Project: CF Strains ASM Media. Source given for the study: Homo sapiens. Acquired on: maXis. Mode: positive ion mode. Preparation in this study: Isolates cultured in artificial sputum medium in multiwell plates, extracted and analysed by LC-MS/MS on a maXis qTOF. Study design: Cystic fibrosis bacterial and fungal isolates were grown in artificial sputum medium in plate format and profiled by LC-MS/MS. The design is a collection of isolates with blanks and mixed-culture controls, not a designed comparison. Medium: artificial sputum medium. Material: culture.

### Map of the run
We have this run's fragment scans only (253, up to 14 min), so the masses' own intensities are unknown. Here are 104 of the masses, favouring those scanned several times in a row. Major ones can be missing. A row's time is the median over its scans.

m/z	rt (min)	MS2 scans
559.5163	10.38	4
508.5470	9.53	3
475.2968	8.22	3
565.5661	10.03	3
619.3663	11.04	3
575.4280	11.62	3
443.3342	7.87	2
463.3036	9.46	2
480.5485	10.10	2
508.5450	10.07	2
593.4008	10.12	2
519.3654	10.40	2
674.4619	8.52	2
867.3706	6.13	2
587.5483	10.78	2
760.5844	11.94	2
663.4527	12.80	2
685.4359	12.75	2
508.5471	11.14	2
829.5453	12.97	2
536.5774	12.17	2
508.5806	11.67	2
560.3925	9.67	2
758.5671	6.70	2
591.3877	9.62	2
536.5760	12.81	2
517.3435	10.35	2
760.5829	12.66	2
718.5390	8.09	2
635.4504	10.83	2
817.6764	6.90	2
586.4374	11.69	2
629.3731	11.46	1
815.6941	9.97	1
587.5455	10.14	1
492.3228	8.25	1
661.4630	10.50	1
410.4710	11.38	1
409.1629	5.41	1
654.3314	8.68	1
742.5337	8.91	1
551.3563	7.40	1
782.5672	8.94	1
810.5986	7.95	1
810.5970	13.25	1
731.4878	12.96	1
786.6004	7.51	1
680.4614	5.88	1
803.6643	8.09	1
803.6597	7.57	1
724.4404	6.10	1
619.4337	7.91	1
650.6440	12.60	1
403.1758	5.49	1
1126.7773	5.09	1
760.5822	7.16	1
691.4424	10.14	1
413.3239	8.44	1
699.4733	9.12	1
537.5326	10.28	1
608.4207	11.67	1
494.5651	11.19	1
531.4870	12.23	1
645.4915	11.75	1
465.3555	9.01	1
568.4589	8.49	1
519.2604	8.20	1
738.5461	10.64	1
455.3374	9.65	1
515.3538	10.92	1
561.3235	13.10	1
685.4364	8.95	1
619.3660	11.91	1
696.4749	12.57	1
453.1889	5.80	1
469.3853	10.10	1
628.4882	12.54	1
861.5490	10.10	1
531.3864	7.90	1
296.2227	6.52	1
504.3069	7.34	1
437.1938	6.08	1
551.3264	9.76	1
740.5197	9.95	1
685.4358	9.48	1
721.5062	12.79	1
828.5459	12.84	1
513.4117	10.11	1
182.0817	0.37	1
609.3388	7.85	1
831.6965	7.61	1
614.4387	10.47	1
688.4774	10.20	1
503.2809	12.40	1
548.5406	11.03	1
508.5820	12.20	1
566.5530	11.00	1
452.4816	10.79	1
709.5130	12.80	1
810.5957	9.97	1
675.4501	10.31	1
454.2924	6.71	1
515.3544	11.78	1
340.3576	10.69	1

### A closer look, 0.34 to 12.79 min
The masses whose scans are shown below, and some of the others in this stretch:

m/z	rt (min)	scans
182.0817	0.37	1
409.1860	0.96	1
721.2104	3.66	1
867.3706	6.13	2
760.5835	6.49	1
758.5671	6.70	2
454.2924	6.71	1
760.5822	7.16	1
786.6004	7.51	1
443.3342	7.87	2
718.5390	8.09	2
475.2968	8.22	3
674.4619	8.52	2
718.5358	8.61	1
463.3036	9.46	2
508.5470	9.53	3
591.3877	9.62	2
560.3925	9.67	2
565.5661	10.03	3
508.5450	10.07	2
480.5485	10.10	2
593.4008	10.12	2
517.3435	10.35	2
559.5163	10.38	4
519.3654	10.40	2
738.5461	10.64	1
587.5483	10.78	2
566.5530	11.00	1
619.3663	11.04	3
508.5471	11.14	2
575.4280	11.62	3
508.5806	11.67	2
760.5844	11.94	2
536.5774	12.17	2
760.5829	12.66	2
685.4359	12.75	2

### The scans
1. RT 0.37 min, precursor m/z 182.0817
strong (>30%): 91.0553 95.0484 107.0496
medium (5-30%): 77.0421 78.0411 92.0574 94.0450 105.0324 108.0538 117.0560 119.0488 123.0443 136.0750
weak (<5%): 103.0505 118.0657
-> [M+H]+ of C9H11NO3. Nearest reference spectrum Tyrosine, NC(Cc1ccc(O)cc1)C(=O)O; the fit is partial, so an isomer is as likely.
Annotated peaks:
136.0750: C8H10NO+
123.0443: C7H7O2+
119.0488: C8H7O+
118.0657: C8H8N+
117.0560: C5H9O3+
107.0496: C7H7O+
95.0484: C6H7O+
91.0553: C7H7+

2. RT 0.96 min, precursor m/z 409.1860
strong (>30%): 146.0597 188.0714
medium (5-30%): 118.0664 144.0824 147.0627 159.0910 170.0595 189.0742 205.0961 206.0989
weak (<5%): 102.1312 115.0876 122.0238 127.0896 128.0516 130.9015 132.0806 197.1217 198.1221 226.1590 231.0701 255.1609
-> Ion formula C22H25N4O4+; adduct and structure open. Estimated probability 0.99.
Annotated peaks:
205.0961: C11H13N2O2+
188.0714: C11H10NO2+
170.0595: C11H8NO+
159.0910: C10H11N2+
146.0597: C9H8NO+
132.0806: C9H10N+
118.0664: C8H8N+

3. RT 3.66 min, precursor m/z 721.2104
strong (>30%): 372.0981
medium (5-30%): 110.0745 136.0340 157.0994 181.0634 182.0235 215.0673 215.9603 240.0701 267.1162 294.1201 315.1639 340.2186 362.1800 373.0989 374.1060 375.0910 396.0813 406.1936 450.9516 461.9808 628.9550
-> Best ion formula, uncertain: C32H38N6NaO8S2+. Estimated probability 0.58.

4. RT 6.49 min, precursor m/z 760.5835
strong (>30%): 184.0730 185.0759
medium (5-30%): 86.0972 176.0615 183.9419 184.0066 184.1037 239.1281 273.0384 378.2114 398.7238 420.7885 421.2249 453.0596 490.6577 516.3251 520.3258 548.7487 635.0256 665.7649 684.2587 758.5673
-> Ion formula C42H83NO8P+; adduct and structure open. Estimated probability 0.98. Likely class: Glycerophospholipids.
Annotated peaks:
239.1281: C13H19O4+
184.0730: C5H15NO4P+
86.0972: C5H12N+

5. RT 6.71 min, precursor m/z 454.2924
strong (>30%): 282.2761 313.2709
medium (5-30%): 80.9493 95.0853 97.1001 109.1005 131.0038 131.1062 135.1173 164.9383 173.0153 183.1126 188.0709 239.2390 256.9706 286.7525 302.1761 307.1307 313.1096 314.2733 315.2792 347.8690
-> Level 3: LPE 16:0 | C21H44NO7P | [M+H]+.
Annotated peaks:
239.2390: C16H31O+
188.0709: C11H10NO2+
135.1173: C10H15+
131.1062: C7H15O2+
109.1005: C8H13+
97.1001: C7H13+
95.0853: C7H11+

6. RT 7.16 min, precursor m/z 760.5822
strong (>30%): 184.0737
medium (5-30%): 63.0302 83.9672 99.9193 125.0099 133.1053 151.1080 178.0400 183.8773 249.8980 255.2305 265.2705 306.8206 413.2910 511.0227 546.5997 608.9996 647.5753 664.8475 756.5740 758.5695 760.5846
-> Level 3: PC 34:1 | C42H82NO8P | [M+H]+. Sum composition; the individual chains are not resolved.
Annotated peaks:
760.5846: precursor
647.5753: C38H80O5P+
546.5997: C38H76N+
255.2305: C16H31O2+
184.0737: C5H15NO4P+

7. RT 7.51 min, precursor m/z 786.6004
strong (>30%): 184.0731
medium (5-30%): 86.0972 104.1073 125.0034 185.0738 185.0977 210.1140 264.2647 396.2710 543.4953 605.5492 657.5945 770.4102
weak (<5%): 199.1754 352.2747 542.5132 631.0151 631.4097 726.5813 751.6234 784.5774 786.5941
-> Ion formula C44H85NO8P+; adduct and structure open. Estimated probability 0.98.
Annotated peaks:
786.5941: precursor
726.5813: C42H81NO6P+
657.5945: C40H82O4P+
605.5492: C39H73O4+
543.4953: C33H67O5+
542.5132: C33H68NO4+
396.2710: C29H34N+
210.1140: C11H16NO3+
185.0977: C13H13O+
184.0731: C5H15NO4P+
104.1073: C5H14NO+
86.0972: C5H12N+

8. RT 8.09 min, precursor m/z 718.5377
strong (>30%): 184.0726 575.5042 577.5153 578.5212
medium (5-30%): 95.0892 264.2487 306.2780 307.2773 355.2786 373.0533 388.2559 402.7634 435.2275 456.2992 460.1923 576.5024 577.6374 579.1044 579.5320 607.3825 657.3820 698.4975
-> Ion formula C39H77NO8P+; adduct and structure open. Estimated probability 0.95.
Annotated peaks:
579.5320: C37H71O4+
577.5153: C37H69O4+
575.5042: C37H67O4+
306.2780: C20H36NO+
184.0726: C5H15NO4P+

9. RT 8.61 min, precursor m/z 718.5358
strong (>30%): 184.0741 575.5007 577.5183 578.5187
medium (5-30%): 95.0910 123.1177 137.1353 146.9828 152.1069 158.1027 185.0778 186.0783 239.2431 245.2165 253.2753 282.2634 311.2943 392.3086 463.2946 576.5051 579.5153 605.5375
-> Ion formula C39H77NO8P+; adduct and structure open. Estimated probability 0.96.
Annotated peaks:
577.5183: C37H69O4+
575.5007: C37H67O4+
311.2943: C20H39O2+
184.0741: C5H15NO4P+
152.1069: C9H14NO+
123.1177: C9H15+

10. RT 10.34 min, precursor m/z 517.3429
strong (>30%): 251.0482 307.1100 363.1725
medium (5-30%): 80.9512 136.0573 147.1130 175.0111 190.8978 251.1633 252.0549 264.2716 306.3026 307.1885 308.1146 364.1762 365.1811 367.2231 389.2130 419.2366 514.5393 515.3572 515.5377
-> Ion C31H50O4P+, likely [M+H]+ of C31H49O4P; structure open. Estimated probability 0.90.
Structure candidates for C31H49O4P [M+H]+, most likely first:
CC(C)OP(=O)(Oc1ccc(C(C)(C)C)cc1C(C)(C)C)Oc1ccc(C(C)(C)C)cc1C(C)(C)C (in silico) (0.14)
CCCOP(=O)(Oc1ccc(C(C)(C)C)cc1C(C)(C)C)Oc1ccc(C(C)(C)C)cc1C(C)(C)C (in silico) (0.06)
something else (0.80)
Annotated peaks:
419.2366: C24H36O4P+
363.1725: C20H28O4P+
307.1100: C16H20O4P+

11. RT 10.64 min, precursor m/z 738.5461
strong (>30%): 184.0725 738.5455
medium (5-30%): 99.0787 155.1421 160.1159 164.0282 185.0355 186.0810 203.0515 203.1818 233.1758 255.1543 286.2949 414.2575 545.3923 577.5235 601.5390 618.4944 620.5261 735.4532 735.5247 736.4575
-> [M+H]+ of PC O-34:5, C42H76NO7P (rule-based lipid annotation).
Annotated peaks:
738.5455: precursor
545.3923: C30H58O6P+
233.1758: C12H25O4+
185.0355: C8H10O3P+
184.0725: C5H15NO4P+
155.1421: C10H19O+

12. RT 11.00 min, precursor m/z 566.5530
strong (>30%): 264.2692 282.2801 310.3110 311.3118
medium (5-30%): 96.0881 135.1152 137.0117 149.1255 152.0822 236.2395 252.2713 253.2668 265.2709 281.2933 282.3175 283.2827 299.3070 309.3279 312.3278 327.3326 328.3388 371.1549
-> Fragments are those of a ceramide. Mass fits Cer 18:1;O2/18:0, C36H71NO3, as [M+H]+.
Annotated peaks:
312.3278: C20H42NO+
310.3110: C20H40NO+
282.3175: C19H40N+
282.2801: C18H36NO+
264.2692: C18H34N+

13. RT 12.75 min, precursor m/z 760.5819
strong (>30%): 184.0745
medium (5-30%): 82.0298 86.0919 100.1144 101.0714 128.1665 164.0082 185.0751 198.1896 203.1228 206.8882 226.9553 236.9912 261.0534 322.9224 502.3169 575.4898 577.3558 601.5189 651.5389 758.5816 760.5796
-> phosphatidylcholine; PC 34:1; C42H82NO8P; [M+H]+. Only the total of carbons and double bonds is known.
Annotated peaks:
760.5796: precursor
601.5189: C39H69O4+
82.0298: C4H4NO+

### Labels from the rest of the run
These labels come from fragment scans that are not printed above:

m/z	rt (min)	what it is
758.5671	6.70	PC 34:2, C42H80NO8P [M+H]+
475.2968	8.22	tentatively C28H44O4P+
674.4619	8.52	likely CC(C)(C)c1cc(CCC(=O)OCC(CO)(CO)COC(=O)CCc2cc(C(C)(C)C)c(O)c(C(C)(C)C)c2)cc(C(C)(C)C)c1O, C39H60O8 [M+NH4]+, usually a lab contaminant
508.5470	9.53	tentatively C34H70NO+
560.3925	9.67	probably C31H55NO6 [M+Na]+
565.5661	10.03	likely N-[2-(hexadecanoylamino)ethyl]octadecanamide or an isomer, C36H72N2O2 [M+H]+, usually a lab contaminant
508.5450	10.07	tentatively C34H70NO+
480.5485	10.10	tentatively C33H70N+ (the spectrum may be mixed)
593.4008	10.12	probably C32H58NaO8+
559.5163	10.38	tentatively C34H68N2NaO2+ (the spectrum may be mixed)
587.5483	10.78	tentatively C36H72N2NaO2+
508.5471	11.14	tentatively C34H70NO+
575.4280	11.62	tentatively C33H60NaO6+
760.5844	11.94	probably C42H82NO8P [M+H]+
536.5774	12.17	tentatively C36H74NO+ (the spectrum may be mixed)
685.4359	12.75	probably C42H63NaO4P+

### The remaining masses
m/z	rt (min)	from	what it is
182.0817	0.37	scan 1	tentatively Tyrosine or an isomer, C9H11NO3 [M+H]+
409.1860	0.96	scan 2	C22H25N4O4+
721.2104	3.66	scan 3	tentatively C32H38N6NaO8S2+
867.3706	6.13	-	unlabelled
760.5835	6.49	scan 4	C42H83NO8P+
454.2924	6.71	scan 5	LPE 16:0, C21H44NO7P [M+H]+
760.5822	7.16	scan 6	PC 34:1, C42H82NO8P [M+H]+
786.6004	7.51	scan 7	C44H85NO8P+
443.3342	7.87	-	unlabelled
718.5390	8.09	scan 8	C39H77NO8P+
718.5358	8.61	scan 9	C39H77NO8P+
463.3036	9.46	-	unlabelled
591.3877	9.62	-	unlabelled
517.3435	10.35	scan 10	probably C31H49O4P [M+H]+
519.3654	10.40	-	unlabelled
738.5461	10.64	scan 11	PC O-34:5, C42H76NO7P [M+H]+
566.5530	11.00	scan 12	Cer 18:1;O2/18:0, C36H71NO3 [M+H]+
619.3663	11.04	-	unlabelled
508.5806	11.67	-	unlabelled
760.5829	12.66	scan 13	PC 34:1, C42H82NO8P [M+H]+